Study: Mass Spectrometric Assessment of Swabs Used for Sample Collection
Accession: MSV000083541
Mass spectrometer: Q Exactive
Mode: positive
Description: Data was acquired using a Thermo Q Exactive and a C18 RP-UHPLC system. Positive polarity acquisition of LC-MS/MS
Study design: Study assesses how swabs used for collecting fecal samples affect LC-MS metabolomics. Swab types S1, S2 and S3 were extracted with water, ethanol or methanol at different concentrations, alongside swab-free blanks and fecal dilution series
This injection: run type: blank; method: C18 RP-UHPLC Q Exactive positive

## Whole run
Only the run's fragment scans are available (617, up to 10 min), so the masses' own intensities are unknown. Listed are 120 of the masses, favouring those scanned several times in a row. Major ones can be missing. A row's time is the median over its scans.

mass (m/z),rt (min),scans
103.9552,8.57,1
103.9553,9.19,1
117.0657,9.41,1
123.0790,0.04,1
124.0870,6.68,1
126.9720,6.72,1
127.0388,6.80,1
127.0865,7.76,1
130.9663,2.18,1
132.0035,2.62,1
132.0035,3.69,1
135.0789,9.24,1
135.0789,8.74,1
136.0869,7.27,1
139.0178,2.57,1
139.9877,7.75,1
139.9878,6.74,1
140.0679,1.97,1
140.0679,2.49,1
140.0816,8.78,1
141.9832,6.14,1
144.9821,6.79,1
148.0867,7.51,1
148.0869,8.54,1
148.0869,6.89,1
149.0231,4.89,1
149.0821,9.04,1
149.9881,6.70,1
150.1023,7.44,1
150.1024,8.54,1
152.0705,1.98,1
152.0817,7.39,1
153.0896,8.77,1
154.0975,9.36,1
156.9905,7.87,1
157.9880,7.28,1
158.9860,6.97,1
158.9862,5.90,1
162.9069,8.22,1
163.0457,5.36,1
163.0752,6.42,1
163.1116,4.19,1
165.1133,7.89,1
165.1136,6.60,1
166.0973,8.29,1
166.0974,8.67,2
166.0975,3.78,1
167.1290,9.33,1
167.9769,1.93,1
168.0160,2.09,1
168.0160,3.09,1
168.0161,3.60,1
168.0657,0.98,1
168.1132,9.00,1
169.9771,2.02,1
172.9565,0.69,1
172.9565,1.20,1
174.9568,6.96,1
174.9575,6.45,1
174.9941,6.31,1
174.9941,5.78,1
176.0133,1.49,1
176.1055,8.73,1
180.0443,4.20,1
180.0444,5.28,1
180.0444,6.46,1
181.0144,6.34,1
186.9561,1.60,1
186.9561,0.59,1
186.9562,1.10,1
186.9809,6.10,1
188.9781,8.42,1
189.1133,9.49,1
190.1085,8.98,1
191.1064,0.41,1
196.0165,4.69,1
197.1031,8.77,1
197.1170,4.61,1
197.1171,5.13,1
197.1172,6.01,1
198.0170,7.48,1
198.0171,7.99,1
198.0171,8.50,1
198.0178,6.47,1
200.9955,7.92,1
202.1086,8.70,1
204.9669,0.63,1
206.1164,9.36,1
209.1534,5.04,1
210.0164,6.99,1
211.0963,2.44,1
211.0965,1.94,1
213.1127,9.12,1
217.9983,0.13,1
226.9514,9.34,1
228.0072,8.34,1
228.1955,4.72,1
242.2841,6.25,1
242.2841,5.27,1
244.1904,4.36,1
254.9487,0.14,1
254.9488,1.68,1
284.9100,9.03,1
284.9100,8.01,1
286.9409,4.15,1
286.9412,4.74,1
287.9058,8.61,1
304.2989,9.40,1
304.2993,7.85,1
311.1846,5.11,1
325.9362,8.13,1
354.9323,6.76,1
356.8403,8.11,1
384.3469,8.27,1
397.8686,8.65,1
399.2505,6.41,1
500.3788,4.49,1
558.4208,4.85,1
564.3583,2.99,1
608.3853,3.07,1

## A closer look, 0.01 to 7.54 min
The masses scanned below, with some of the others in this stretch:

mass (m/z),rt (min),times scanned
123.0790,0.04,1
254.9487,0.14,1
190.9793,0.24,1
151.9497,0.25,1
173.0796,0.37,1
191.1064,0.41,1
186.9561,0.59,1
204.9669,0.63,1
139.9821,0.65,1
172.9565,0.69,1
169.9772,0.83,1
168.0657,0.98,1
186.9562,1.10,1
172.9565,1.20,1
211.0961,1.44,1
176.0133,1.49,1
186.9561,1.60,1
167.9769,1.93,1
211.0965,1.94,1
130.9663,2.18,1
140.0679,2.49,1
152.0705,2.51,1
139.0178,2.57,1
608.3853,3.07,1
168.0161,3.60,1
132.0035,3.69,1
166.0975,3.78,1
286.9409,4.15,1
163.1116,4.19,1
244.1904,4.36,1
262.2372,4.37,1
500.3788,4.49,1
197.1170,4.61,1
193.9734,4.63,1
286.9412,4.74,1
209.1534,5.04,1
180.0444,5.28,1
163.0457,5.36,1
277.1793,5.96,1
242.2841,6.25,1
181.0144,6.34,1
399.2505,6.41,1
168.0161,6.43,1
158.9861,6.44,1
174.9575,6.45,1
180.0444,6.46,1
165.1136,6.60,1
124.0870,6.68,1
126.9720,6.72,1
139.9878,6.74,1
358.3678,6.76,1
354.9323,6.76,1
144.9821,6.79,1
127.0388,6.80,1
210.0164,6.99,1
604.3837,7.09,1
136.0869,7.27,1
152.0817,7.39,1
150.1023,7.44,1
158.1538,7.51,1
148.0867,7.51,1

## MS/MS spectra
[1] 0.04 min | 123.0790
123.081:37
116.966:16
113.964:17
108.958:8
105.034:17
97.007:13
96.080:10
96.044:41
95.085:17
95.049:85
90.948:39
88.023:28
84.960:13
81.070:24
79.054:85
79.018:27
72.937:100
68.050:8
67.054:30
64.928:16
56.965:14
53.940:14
Tentative composition C8H11O+.

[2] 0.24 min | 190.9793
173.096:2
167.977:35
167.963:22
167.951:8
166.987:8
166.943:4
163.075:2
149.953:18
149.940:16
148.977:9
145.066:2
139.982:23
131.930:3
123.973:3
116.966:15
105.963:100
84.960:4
Reads as inorganic or metal-containing ion. (p = 0.80)

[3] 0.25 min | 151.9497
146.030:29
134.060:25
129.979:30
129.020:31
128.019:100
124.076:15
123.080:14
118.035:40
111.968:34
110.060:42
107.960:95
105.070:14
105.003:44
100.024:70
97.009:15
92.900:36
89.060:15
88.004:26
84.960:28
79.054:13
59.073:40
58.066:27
Mass differences fit CO2 to 107.960. No confident formula. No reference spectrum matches.

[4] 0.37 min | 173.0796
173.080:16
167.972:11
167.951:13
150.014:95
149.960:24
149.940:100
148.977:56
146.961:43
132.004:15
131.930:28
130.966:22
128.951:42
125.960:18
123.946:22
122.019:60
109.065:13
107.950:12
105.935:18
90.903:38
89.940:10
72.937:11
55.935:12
Mass differences fit CH2O2 + H2O to 109.065. No confident formula. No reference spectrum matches.

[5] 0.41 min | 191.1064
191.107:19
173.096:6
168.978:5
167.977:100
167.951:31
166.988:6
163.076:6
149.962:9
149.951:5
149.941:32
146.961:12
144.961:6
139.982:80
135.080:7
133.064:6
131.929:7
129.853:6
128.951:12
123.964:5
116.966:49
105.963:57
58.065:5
Tentative composition C12H15O2+. Some main peaks are unassigned, so the spectrum may be mixed.

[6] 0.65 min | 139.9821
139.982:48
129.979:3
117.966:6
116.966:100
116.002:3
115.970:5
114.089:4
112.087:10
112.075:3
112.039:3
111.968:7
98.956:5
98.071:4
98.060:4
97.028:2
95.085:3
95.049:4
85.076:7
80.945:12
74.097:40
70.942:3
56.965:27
Reads as inorganic or metal-containing ion. (p = 0.80)

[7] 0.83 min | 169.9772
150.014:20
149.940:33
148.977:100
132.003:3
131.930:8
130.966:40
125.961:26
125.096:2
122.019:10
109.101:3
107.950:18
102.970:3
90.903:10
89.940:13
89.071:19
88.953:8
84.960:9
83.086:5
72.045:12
Reads as inorganic or metal-containing ion. (p = 0.80)

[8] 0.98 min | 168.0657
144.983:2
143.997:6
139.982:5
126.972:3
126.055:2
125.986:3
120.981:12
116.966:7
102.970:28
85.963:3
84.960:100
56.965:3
Likely calcium adduct ion: CaC2H14N3O3+. (p = 0.68)

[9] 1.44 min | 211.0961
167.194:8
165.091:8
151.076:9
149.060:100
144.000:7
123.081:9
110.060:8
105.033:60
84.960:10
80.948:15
Likely formula C11H14O4 ([M+H]+, ion C11H15O4+). (p = 0.97). Likely class: Benzene and substituted derivatives.
Annotated peaks: 105.033: C7H5O+; 123.081: C8H11O+; 149.060: C9H9O2+; 151.076: C9H11O2+; 165.091: C10H13O2+
Chance of each structure for C11H14O4 [M+H]+: 0.59 2-(2-Hydroxyethoxy)ethyl benzoate, O=C(OCCOCCO)c1ccccc1; 0.41 none of these

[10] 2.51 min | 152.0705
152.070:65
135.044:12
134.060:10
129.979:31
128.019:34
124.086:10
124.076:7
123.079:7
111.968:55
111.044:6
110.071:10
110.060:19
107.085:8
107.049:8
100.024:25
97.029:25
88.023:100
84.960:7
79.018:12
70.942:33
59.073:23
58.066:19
Composition C8H10NO2+; not identified further.

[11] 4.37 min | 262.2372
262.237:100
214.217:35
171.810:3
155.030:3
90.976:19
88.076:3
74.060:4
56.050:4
Composition C14H32NO3+; not identified further. (p = 0.94).
Annotated peaks: 56.050: C3H6N+; 74.060: C3H8NO+; 88.076: C4H10NO+; 214.217: C13H28NO+; 262.237: C14H32NO3+ (precursor)
Chance of each structure for C14H32NO3 [M]+: 0.15 CCCCCCCCCC[N+](O)(CCO)CCO (in silico); 0.85 none of these

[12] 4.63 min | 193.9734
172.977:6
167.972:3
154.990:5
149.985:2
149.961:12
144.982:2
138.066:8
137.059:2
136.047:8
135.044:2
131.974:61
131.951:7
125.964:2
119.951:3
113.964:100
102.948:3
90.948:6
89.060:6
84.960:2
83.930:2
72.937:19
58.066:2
Reads as inorganic or metal-containing ion. (p = 0.80)

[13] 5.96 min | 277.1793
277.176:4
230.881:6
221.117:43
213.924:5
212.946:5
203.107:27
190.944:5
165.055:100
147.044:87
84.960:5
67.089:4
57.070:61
Likely formula C17H24O3 ([M+H]+, ion C17H25O3+). (p = 0.99).
Annotated peaks: 57.070: C4H9+; 147.044: C9H7O2+; 165.055: C9H9O3+; 203.107: C13H15O2+; 221.117: C13H17O3+
Chance of each structure for C17H24O3 [M+H]+: 0.58 3,5-Di-tert-butyl-4-hydroxycinnamic acid, (E)-, CC(C)(C)c1cc(C=CC(=O)O)cc(C(C)(C)C)c1O; 0.04 6,8-ditert-butyl-2-hydroxy-2,3-dihydrochromen-4-one, CC(C)(C)c1cc2c(c(C(C)(C)C)c1)OC(O)CC2=O; 0.38 none of these

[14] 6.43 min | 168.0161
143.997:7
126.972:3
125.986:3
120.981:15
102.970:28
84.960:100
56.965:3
Reads as inorganic or metal-containing ion. (p = 0.80)

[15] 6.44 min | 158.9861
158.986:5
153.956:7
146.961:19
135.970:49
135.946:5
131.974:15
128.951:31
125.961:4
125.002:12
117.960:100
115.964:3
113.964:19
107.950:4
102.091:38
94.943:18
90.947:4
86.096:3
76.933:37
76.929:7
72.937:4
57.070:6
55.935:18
Reads as inorganic or metal-containing ion. (p = 0.80)

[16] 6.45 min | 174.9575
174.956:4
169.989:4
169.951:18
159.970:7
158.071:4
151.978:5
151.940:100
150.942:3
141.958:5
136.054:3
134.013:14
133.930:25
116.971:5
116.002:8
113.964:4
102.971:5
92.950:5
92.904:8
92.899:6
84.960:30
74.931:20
Reads as inorganic or metal-containing ion. (p = 0.80)

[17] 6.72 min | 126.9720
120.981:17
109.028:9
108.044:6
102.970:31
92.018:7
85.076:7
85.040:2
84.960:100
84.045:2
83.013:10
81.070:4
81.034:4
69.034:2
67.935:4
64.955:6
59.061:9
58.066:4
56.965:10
Reads as inorganic or metal-containing ion. (p = 0.80)

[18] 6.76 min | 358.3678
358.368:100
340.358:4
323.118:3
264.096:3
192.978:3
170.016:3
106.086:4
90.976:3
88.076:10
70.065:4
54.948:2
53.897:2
Composition C22H48NO2+; not identified further. (p = 0.92).
Annotated peaks: 70.065: C4H8N+; 88.076: C4H10NO+; 106.086: C4H12NO2+; 340.358: C22H46NO+; 358.368: C22H48NO2+ (precursor)
Chance of each structure: 0.10 Stearyldiethanolamine, CCCCCCCCCCCCCCCCCCN(CCO)CCO as [M+H]+; 0.03 behenic-acid, CCCCCCCCCCCCCCCCCCCCCC(=O)O as [M+NH4]+; 0.87 none of these

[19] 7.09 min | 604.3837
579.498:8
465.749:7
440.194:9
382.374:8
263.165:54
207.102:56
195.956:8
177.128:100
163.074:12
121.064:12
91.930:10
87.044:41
[M+NH4]+ of C34H50O8; best candidate, uncertain: Cc1cc(CCC(=O)OCCOCCOCCOC(=O)CCc2cc(C)c(O)c(C(C)(C)C)c2)cc(C(C)(C)C)c1O. (p = 0.55). Likely class: Benzene and substituted derivatives.
Annotated peaks: 87.044: C4H7O2+; 121.064: C8H9O+; 177.128: C12H17O+; 207.102: C12H15O3+; 263.165: C16H23O3+
Chance of each structure for C34H50O8 [M+NH4]+: 0.55 Cc1cc(CCC(=O)OCCOCCOCCOC(=O)CCc2cc(C)c(O)c(C(C)(C)C)c2)cc(C(C)(C)C)c1O; 0.45 none of these

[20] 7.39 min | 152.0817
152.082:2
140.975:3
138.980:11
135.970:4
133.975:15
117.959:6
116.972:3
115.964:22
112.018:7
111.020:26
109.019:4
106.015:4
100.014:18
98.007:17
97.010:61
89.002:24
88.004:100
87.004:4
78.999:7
Tentative composition C7H10N3O+. The call may need more than this one scan. Some main peaks are unassigned, so the spectrum may be mixed.

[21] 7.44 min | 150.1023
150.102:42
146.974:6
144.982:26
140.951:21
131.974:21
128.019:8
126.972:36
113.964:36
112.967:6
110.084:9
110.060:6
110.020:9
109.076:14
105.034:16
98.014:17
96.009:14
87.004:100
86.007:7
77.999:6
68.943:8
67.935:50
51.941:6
Tentative composition C8H12N3+. The call may need more than this one scan. Some main peaks are unassigned, so the spectrum may be mixed.

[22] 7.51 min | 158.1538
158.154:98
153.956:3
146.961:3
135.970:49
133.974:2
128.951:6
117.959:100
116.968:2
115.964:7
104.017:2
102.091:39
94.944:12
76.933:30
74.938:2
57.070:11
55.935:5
Likely formula C9H19NO ([M+H]+, ion C9H20NO+). Some main peaks are unassigned, so the spectrum may be mixed.

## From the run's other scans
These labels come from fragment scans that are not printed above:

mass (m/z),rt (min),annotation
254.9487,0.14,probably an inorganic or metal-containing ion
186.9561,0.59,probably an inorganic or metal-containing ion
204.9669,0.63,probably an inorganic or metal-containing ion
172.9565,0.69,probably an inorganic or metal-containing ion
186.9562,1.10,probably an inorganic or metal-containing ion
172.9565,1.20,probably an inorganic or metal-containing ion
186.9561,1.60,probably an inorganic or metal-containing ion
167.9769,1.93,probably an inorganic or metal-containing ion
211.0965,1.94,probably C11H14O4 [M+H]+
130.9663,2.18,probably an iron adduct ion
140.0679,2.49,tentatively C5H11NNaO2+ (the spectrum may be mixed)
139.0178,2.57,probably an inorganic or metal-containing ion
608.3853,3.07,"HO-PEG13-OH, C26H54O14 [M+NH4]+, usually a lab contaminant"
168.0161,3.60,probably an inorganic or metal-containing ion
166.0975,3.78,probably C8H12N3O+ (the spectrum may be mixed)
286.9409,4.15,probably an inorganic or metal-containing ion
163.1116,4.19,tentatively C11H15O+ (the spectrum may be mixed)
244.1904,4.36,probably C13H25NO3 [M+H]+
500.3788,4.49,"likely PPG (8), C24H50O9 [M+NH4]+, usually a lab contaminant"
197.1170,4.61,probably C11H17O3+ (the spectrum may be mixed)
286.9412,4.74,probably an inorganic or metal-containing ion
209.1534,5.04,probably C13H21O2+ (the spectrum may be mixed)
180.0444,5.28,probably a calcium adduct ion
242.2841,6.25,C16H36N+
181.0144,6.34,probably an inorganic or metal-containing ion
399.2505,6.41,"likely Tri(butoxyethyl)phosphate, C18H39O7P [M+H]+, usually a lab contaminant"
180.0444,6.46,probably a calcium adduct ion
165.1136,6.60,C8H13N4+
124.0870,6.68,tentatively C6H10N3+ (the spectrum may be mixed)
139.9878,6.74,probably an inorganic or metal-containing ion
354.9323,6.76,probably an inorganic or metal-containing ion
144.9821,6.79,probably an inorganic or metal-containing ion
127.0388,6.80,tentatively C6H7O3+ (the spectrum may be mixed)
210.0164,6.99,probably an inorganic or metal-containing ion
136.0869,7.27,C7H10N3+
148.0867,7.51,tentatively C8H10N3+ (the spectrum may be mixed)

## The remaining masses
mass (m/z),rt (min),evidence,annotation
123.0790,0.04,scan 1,tentatively C8H11O+
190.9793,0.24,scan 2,probably an inorganic or metal-containing ion
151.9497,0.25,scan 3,no label
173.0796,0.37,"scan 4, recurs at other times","no label (perhaps background, or a peak's tail)"
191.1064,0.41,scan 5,tentatively C12H15O2+ (the spectrum may be mixed)
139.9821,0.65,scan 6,probably an inorganic or metal-containing ion
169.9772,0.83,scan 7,probably an inorganic or metal-containing ion
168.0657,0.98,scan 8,probably a calcium adduct ion
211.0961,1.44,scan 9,probably C11H14O4 [M+H]+
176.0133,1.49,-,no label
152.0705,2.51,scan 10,probably C8H10NO2+
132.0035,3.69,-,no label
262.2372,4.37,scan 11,C14H32NO3+
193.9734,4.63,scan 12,probably an inorganic or metal-containing ion
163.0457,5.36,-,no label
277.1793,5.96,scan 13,probably C17H24O3 [M+H]+
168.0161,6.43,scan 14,probably an inorganic or metal-containing ion
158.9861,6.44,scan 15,probably an inorganic or metal-containing ion
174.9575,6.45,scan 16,probably an inorganic or metal-containing ion
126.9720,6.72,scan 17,probably an inorganic or metal-containing ion
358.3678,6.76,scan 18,C22H48NO2+
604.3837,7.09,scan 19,"tentatively Cc1cc(CCC(=O)OCCOCCOCCOC(=O)CCc2cc(C)c(O)c(C(C)(C)C)c2)cc(C(C)(C)C)c1O, C34H50O8 [M+NH4]+, usually a lab contaminant"
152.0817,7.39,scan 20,tentatively C7H10N3O+ (the spectrum may be mixed)
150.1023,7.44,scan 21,tentatively C8H12N3+ (the spectrum may be mixed)
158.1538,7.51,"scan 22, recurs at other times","probably C9H19NO [M+H]+ (the spectrum may be mixed) (perhaps background, or a peak's tail)"